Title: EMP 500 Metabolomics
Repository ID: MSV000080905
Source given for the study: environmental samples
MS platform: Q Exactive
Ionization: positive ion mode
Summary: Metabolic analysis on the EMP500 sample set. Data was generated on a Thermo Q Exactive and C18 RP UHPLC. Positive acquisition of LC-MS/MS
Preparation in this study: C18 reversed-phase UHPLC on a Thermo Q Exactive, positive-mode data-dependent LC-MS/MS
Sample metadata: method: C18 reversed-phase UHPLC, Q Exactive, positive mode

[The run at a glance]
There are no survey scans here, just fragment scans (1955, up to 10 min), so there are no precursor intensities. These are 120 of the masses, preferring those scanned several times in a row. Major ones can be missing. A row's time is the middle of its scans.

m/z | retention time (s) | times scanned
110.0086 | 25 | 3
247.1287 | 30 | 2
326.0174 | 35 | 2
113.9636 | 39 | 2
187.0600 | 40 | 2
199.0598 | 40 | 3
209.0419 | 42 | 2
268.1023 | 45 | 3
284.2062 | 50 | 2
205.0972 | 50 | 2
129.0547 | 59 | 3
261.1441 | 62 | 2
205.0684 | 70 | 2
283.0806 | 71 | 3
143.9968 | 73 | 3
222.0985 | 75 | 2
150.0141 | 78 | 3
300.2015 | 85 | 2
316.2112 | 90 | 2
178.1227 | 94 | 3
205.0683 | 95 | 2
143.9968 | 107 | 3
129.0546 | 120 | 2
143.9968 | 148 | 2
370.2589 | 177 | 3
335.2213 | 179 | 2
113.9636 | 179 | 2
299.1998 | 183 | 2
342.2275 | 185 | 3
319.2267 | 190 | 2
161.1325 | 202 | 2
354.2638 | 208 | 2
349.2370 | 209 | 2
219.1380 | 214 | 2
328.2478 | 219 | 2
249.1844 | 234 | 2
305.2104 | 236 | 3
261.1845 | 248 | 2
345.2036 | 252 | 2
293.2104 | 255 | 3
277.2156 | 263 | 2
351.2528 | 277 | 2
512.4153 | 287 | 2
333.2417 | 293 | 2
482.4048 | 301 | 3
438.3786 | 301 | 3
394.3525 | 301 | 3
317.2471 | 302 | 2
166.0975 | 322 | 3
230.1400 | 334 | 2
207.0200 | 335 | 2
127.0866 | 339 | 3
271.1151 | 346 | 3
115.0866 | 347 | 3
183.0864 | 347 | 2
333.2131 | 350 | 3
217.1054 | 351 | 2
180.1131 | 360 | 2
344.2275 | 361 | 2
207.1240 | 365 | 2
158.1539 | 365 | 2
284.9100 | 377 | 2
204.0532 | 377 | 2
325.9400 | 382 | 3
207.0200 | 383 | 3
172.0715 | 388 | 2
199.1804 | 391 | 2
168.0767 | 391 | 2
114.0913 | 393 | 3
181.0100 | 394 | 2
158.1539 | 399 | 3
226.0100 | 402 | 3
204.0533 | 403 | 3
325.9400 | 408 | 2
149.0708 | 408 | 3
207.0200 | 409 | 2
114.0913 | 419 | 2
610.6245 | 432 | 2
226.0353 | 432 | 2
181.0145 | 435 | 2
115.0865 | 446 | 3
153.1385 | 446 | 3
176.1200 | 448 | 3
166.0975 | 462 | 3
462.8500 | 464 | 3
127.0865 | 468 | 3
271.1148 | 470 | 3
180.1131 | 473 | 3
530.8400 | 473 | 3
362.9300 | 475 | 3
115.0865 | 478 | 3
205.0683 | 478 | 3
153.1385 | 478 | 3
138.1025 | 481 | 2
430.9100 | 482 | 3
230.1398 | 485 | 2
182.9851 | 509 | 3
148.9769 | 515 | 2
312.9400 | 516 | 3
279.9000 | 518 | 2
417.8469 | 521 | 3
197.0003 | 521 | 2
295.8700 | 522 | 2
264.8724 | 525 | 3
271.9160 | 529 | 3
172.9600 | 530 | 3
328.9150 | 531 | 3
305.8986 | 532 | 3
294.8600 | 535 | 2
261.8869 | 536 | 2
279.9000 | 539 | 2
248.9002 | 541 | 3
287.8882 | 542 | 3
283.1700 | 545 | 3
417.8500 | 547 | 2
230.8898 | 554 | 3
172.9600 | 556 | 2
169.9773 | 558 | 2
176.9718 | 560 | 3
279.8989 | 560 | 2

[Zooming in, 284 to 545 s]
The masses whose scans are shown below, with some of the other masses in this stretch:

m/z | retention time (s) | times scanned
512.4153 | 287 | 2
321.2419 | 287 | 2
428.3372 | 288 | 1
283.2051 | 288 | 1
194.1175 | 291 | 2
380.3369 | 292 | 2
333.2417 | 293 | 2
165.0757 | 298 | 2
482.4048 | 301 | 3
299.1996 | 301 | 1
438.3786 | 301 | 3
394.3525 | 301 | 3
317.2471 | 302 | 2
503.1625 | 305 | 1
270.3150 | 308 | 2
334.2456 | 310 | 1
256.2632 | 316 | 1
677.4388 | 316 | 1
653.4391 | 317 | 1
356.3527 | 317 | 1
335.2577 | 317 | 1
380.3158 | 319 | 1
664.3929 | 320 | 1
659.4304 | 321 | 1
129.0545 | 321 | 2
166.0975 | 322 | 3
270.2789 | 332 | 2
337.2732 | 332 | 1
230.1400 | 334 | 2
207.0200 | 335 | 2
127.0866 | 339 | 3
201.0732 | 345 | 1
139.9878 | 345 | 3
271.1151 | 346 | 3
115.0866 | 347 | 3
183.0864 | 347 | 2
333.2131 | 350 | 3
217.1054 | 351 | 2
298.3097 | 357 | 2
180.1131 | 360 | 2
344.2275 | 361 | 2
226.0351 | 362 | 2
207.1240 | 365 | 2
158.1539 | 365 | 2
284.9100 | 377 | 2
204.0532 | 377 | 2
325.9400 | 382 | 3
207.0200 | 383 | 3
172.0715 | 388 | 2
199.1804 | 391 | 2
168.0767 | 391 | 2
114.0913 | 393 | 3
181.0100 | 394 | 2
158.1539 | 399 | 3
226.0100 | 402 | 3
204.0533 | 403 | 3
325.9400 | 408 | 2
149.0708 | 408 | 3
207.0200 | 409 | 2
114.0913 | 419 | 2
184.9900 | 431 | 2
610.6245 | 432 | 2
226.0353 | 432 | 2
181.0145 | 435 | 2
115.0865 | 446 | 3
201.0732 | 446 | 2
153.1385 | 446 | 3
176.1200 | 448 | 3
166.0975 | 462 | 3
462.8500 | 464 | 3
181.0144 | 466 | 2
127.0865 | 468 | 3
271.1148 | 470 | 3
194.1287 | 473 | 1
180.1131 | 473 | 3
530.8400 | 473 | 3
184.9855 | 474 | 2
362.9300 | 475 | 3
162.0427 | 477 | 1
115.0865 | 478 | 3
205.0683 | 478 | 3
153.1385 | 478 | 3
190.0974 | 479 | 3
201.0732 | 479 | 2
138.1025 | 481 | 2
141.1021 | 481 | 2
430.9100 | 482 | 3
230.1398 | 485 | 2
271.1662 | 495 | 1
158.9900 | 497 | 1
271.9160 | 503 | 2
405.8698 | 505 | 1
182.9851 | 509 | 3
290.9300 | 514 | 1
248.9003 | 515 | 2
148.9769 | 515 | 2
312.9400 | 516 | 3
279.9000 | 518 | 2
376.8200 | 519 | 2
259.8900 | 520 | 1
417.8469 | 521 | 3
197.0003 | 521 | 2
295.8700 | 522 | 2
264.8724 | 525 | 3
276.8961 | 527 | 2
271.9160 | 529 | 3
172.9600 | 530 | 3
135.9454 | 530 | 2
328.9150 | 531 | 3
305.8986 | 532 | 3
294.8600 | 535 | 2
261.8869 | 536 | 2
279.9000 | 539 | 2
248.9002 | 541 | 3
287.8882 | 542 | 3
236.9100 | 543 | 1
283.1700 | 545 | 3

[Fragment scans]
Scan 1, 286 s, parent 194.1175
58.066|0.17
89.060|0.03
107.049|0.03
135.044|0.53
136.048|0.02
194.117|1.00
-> Assigned product ions: 135.044 C8H7O2+, 107.049 C7H7O+, 58.066 C3H8N+. Ion C11H16NO2+, likely [M]+ of C11H16NO2; structure open. (p = 0.88).
Candidates for C11H16NO2 [M]+, with the chance of each: 0.57 (4-carboxyphenyl)methyl-trimethylazanium, C[N+](C)(C)Cc1ccc(C(=O)O)cc1; 0.06 (3-carboxyphenyl)methyl-trimethylazanium, C[N+](C)(C)Cc1cccc(C(=O)O)c1; 0.37 not listed

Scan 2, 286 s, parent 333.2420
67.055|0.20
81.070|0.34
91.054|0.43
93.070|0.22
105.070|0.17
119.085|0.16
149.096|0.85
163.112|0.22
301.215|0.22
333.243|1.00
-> Fragments: 149.096 C10H13O+, 91.054 C7H7+, 81.070 C6H9+. The ion is C21H33O3+. (p = 1.00)

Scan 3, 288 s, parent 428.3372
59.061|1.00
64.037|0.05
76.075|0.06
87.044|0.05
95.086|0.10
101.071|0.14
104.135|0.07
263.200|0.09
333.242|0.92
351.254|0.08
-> The ion is C24H46NO5+. This scan alone may not settle the call. Much of the strong signal is not assigned to this ion.

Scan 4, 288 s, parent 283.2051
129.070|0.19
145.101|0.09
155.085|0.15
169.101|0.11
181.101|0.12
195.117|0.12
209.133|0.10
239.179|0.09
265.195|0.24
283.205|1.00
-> Assigned ions: 265.195 C20H25+, 155.085 C12H11+, 129.070 C10H9+. The ion is C20H27O+. (p = 0.99)

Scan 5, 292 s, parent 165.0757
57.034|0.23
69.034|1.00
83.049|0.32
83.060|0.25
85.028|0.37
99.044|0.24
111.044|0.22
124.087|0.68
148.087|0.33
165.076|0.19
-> Ion C6H13O5+, likely [M+H]+ of C6H12O5; structure open. (p = 0.91). Class: Organooxygen compounds.
Candidates, with the chance of each: 0.06 1,5-anhydro-glucitol, OCC1OCC(O)C(O)C1O as [M+H]+; 0.05 2-[(1R)-1,2-dihydroxyethyl]oxolane-3,4-diol, OCC(O)C1OCC(O)C1O as [M+H]+; 0.04 Mannitol, OCC(O)C(O)C(O)C(O)CO as [M+H-H2O]+; 0.04 Arabino-2-deoxyhexose, OCC1OC(O)CC(O)C1O as [M+H]+; 0.81 not listed

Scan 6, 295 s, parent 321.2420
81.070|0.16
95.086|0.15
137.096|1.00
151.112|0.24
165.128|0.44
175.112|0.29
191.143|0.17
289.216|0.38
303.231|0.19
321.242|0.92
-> Assigned ions: 289.216 C19H29O2+, 175.112 C12H15O+, 165.128 C11H17O+, 137.096 C9H13O+. The ion is C20H33O3+. (p = 1.00)

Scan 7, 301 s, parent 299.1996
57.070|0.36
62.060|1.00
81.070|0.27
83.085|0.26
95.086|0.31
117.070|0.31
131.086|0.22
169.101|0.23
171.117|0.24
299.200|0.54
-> Fragments: 117.070 C9H9+, 95.086 C7H11+, 81.070 C6H9+, 57.070 C4H9+. The ion is C20H27O2+. (p = 1.00)

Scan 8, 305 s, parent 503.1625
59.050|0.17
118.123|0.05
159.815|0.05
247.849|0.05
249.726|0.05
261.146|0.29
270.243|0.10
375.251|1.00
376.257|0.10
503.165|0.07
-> Fragments with one fitting formula: 118.123 C6H16NO+, 59.050 C3H7O+. Formula: undetermined. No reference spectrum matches.

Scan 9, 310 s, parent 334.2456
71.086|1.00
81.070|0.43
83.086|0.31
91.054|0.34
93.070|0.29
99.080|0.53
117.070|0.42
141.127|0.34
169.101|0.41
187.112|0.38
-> Tentative composition C21H33O3+. What was isolated is the M+1 isotope of that ion. (p = 0.89)

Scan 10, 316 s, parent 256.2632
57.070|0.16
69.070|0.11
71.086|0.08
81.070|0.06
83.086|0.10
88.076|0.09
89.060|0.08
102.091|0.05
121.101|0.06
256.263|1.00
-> Assigned product ions: 83.086 C6H11+, 69.070 C5H9+, 57.070 C4H9+. Ion C16H34NO+, likely [M+H]+ of C16H33NO; structure open. (p = 0.74).
Candidates for C16H33NO [M+H]+, with the chance of each: 0.23 Palmitamide, CCCCCCCCCCCCCCCC(N)=O; 0.77 not listed

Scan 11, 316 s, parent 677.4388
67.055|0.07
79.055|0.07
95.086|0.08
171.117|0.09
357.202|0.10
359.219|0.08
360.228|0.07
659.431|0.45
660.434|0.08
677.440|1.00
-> Neutral losses: H2O to 659.431. Fragments: 659.431 C40H60NaO6+, 357.202 C20H30NaO4+. Tentative composition C40H62NaO7+. (p = 0.79)

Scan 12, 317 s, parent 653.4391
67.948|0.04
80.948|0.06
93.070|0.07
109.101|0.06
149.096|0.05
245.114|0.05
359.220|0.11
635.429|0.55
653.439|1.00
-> Neutral losses: H2O to 635.429. Fragments with one fitting formula: 109.101 C8H13+, 93.070 C7H9+. Formula candidates: C38H62NaO7+ 0.76; C35H66KO8+ 0.08. Top candidate: [M+Na]+ of C38H62O7. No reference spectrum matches.

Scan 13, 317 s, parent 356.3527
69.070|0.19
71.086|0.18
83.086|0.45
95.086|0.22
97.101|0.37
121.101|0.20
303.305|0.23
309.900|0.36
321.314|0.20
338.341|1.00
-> Assigned ions: 338.341 C22H44NO+, 97.101 C7H13+, 83.086 C6H11+. The ion is C22H46NO2+. (p = 1.00) Class: Fatty Acyls.

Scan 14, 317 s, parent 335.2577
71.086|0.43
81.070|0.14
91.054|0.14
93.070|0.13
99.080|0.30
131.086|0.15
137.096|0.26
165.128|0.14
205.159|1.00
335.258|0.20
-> Assigned ions: 205.159 C14H21O+, 137.096 C9H13O+, 131.086 C10H11+, 99.080 C6H11O+, 91.054 C7H7+, 71.086 C5H11+. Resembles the [M+H-H2O]+ spectrum of FA 18:3;O2 (m/z 293.2111); the precursor differs by +C3H6. Ion formula C21H35O3+. The formula is firmer than the structure.

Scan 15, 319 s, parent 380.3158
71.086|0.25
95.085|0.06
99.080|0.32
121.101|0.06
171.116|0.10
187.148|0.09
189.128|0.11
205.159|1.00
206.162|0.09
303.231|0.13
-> Fragments: 303.231 C20H31O2+, 205.159 C14H21O+, 189.128 C13H17O+, 171.116 C13H15+, 99.080 C6H11O+, 71.086 C5H11+. The ion is C23H42NO3+. (p = 0.94)

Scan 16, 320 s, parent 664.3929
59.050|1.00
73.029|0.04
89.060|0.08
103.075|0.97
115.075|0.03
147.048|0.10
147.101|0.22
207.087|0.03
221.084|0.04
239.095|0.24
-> Fragments with one fitting formula: 89.060 C4H9O2+, 59.050 C3H7O+. Formula: undetermined. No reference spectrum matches.

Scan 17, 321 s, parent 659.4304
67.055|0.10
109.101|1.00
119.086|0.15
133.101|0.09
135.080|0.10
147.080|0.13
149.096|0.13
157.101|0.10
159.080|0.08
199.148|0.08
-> Assigned ions: 119.086 C9H11+, 109.101 C8H13+. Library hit: Fucoxanthin; C42H58O6; [M+H]+; CC(=O)OC1CC(C)(C)C(=C=CC(C)=CC=CC(C)=CC=CC=C(C)C=CC=C(C)C(=O)CC23OC2(C)CC(O)CC3(C)C)C(C)(O)C1. Compound class: Lipids and lipid-like molecules / Prenol lipids.

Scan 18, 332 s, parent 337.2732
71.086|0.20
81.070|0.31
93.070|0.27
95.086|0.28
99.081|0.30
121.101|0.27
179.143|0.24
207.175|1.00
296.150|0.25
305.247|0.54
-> Assigned ions: 207.175 C14H23O+, 99.081 C6H11O+, 81.070 C6H9+. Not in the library, but it fragments like 3,7,11,15-tetramethylhexadeca-1,6,10,14-tetraene-3,5,9-triol (C=CC(C)(O)CC(O)C=C(C)CC(O)C=C(C)CCC=C(C)C) offset by +14.0157 = +CH2. Ion C21H37O3+, neutral C21H36O3. The scaffold is a hypothesis.

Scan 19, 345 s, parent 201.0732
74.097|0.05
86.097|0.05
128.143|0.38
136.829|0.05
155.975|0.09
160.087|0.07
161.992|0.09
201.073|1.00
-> Likely inorganic or metal-containing ion. This scan alone may not settle the call. (p = 0.78)

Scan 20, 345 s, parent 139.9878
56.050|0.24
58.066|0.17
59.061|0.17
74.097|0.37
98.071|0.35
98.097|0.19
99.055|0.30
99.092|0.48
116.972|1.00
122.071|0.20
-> Probably not a sample metabolite as such: nickel adduct ion, NiC4H6N2+. (p = 0.60)

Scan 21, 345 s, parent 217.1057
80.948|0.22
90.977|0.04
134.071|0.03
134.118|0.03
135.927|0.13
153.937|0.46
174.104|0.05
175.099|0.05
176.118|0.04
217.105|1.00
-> Likely inorganic or metal-containing ion. (p = 0.80)

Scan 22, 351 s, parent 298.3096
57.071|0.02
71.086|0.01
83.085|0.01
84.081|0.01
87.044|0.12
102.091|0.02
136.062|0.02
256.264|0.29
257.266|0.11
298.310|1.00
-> Fragments: 256.264 C16H34NO+, 102.091 C5H12NO+, 71.086 C5H11+, 57.071 C4H9+. Ion C19H40NO+, likely [M+H]+ of C19H39NO; structure open. (p = 0.93) Class: Fatty Acyls.

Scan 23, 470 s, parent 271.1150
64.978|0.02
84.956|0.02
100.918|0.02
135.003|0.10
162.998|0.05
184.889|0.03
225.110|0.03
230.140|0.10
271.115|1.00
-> Likely inorganic or metal-containing ion. This scan alone may not settle the call. (p = 0.78)

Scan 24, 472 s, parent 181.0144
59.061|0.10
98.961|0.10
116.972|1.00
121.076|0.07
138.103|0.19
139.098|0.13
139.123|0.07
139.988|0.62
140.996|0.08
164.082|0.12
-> Probably not a sample metabolite as such: nickel adduct ion, NiC6H9N3+. (p = 0.54)

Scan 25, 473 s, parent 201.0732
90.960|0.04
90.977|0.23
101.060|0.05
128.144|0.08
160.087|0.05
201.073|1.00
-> Tentative composition C7H14NaO5+. This scan alone may not settle the call.

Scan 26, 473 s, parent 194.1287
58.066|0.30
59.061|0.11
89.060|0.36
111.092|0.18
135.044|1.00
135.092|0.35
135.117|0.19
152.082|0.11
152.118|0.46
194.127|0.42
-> Neutral losses: C2H2O to 152.118, C3H6 to 152.082. Tentative composition C10H16N3O+. This scan alone may not settle the call. (p = 0.71)

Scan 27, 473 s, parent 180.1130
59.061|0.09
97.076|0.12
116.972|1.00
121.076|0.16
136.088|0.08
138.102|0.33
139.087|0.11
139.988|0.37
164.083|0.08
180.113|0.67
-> Neutral losses: C2H2O to 138.102. Fragments: 138.102 C7H12N3+, 121.076 C7H9N2+, 97.076 C5H9N2+. Ion C9H14N3O+, likely [M+H]+ of C9H13N3O; structure open.

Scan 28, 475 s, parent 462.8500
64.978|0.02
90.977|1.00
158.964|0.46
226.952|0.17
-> Probably not a sample metabolite as such: salt cluster ion, C4H8O10Cl2Na6K+. (p = 0.87)

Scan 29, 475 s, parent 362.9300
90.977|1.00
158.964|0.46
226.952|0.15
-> Likely salt cluster ion. (p = 0.97)

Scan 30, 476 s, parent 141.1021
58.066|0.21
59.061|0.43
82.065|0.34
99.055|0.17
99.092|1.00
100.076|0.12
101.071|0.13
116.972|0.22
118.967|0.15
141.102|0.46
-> Neutral losses: C2H2O to 99.092, C3H6 to 99.055. Assigned product ions: 99.092 C5H11N2+, 59.061 C2H7N2+. Ion C7H13N2O+, likely [M+H]+ of C7H12N2O; structure open. (p = 0.82)

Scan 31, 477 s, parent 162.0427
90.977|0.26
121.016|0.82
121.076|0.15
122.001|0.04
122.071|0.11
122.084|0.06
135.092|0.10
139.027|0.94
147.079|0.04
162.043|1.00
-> Formula: undetermined. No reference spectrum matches.

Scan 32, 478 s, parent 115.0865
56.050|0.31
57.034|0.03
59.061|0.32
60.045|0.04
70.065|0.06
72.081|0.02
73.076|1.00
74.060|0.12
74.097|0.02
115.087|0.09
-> Neutral losses: C2H2O to 73.076. Fragment formulas: 74.060 C3H8NO+, 73.076 C3H9N2+, 70.065 C4H8N+, 59.061 C2H7N2+, 56.050 C3H6N+. Ion C5H11N2O+, likely [M+H]+ of C5H10N2O; structure open. (p = 0.90).
Candidates for C5H10N2O [M+H]+, with the chance of each: 0.10 N-(1-aminopropylidene)acetamide, CCC(N)=NC(C)=O; 0.05 N-ethanimidoyl-N-methylacetamide, CC(=N)N(C)C(C)=O; 0.85 not listed

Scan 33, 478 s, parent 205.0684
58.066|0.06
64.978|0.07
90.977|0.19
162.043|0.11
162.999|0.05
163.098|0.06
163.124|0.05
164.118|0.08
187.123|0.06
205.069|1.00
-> Fragments with one fitting formula: 58.066 C3H8N+. Formula: undetermined. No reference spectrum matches.

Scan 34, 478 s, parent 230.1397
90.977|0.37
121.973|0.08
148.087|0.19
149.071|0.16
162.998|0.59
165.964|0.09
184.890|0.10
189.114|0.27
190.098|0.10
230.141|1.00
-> Tentative composition C12H16N5+. This scan alone may not settle the call.

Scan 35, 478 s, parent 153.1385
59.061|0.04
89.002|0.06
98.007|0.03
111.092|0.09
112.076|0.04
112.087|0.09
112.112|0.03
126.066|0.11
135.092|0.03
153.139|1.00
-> Neutral losses: C3H6 to 111.092. Tentative composition C9H17N2+.

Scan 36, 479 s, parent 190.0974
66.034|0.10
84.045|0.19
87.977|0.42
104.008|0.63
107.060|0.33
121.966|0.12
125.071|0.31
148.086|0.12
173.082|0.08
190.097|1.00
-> Neutral losses: C2H2O to 148.086. Assigned ions: 148.086 C8H10N3+, 125.071 C6H9N2O+, 107.060 C6H7N2+, 84.045 C4H6NO+. Tentative composition C10H12N3O+.

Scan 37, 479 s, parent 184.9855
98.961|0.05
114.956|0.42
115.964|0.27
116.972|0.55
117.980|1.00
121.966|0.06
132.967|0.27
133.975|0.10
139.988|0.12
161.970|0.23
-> Likely inorganic or metal-containing ion. (p = 0.80)

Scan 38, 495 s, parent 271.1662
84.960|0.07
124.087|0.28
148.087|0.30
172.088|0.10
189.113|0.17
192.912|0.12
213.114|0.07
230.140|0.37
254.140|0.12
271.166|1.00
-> The ion is C14H19N6+. Another ion of the same compound would help confirm this. (p = 0.90)

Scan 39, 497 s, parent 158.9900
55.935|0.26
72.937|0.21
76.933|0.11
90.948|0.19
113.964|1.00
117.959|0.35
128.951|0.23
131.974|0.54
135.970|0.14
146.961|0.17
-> Likely inorganic or metal-containing ion. (p = 0.80)

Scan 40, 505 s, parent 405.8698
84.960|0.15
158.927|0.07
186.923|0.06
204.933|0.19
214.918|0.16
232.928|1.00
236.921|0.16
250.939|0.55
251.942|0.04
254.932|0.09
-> Likely inorganic or metal-containing ion. (p = 0.80)

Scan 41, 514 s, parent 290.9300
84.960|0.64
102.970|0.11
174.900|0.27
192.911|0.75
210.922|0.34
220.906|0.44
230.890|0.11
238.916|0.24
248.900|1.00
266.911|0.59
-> Likely inorganic or metal-containing ion. (p = 0.80)

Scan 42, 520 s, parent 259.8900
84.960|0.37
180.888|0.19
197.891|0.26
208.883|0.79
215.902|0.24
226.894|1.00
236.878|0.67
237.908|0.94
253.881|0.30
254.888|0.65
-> Likely inorganic or metal-containing ion. (p = 0.80)

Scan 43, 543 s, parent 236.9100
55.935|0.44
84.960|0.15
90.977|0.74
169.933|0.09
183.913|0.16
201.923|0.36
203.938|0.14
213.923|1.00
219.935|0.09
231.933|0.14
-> Likely inorganic or metal-containing ion. (p = 0.80)

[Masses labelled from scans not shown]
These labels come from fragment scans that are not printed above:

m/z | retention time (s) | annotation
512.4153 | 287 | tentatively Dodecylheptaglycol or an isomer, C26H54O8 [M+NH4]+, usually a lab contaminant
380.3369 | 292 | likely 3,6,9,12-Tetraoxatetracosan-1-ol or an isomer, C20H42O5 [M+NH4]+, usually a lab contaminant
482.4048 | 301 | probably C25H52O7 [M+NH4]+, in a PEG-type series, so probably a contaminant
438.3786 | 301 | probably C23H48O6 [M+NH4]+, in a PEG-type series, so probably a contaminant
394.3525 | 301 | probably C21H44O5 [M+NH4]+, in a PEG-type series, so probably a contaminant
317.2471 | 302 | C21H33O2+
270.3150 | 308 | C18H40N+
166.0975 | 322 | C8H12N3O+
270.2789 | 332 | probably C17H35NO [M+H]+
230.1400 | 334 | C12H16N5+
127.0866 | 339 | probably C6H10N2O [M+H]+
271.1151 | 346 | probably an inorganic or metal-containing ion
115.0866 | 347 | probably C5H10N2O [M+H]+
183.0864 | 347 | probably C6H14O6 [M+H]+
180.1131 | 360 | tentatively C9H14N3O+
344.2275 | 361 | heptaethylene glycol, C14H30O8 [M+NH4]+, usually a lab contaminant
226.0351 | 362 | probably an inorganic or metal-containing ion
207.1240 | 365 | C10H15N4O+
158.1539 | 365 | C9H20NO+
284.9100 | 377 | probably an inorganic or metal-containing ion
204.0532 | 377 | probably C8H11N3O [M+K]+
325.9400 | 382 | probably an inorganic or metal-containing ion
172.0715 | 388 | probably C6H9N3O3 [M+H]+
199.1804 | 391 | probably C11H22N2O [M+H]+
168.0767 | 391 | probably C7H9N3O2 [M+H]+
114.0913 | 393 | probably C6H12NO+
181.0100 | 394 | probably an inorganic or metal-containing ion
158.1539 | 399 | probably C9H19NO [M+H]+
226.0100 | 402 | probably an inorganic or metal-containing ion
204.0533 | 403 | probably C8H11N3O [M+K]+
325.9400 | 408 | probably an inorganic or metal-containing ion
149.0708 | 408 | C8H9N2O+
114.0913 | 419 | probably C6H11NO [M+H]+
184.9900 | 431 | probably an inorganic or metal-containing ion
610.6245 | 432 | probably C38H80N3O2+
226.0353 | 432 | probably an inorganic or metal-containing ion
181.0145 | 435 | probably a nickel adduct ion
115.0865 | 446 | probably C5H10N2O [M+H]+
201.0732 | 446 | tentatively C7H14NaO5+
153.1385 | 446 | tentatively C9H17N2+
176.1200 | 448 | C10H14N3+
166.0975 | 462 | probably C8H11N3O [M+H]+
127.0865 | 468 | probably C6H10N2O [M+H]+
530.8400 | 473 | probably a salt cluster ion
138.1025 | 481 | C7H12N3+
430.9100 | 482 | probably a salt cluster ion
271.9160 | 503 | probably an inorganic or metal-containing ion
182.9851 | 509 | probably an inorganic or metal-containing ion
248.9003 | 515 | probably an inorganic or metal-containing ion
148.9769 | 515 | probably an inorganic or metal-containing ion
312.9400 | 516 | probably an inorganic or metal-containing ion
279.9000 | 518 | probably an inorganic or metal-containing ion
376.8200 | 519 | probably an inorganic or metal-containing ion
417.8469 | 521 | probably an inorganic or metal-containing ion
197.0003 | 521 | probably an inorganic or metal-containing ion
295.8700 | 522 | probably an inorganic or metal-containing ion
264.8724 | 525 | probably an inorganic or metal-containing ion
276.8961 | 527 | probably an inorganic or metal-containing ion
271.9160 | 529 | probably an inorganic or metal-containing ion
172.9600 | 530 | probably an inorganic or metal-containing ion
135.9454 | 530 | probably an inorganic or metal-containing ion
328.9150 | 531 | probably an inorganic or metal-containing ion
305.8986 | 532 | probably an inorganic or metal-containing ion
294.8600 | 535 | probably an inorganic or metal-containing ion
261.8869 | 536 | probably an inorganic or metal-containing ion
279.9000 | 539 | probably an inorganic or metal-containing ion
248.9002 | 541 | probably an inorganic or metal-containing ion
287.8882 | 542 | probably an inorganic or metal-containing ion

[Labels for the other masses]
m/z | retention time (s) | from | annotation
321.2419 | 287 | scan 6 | C20H33O3+
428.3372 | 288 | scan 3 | probably C24H46NO5+ (the spectrum may be mixed)
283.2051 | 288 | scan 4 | C20H27O+
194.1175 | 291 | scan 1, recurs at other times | probably C11H16NO2 [M]+ (perhaps background, or a peak's tail)
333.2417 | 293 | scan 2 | C21H33O3+
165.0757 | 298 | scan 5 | probably C6H12O5 [M+H]+
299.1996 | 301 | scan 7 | C20H27O2+
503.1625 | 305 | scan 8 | unlabelled
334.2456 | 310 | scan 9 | perhaps an isotope peak of C21H33O3+
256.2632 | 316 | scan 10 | probably C16H33NO [M+H]+
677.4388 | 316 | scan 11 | tentatively C40H62NaO7+
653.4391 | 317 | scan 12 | unlabelled
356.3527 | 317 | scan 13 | C22H46NO2+
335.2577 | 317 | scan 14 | C21H35O3+
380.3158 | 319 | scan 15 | C23H42NO3+
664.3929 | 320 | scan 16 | unlabelled
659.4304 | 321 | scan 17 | putatively Fucoxanthin, C42H58O6 [M+H]+
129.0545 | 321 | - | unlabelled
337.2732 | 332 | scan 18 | C21H37O3+
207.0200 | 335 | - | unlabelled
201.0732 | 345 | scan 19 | probably an inorganic or metal-containing ion
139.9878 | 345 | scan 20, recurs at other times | probably a nickel adduct ion (perhaps background, or a peak's tail)
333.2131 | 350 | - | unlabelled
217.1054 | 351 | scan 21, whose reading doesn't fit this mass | unlabelled
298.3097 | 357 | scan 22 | probably C19H39NO [M+H]+
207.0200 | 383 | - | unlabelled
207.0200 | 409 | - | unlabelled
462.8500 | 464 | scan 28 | probably a salt cluster ion
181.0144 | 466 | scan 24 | probably a nickel adduct ion
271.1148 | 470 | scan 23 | probably an inorganic or metal-containing ion
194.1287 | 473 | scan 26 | tentatively C10H16N3O+
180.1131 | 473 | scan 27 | probably C9H13N3O [M+H]+
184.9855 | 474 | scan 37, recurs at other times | probably an inorganic or metal-containing ion (perhaps background, or a peak's tail)
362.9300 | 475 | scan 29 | probably a salt cluster ion
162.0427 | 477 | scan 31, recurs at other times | unlabelled (perhaps background, or a peak's tail)
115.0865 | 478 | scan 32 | probably C5H10N2O [M+H]+
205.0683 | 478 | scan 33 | unlabelled
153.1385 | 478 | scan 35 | tentatively C9H17N2+
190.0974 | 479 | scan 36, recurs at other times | tentatively C10H12N3O+ (perhaps background, or a peak's tail)
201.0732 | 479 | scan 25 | tentatively C7H14NaO5+
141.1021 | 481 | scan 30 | probably C7H12N2O [M+H]+
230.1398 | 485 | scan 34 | tentatively C12H16N5+
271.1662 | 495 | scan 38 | probably C14H19N6+
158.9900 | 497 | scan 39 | probably an inorganic or metal-containing ion
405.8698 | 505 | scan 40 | probably an inorganic or metal-containing ion
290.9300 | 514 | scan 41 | probably an inorganic or metal-containing ion
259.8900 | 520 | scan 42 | probably an inorganic or metal-containing ion
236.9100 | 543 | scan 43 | probably an inorganic or metal-containing ion
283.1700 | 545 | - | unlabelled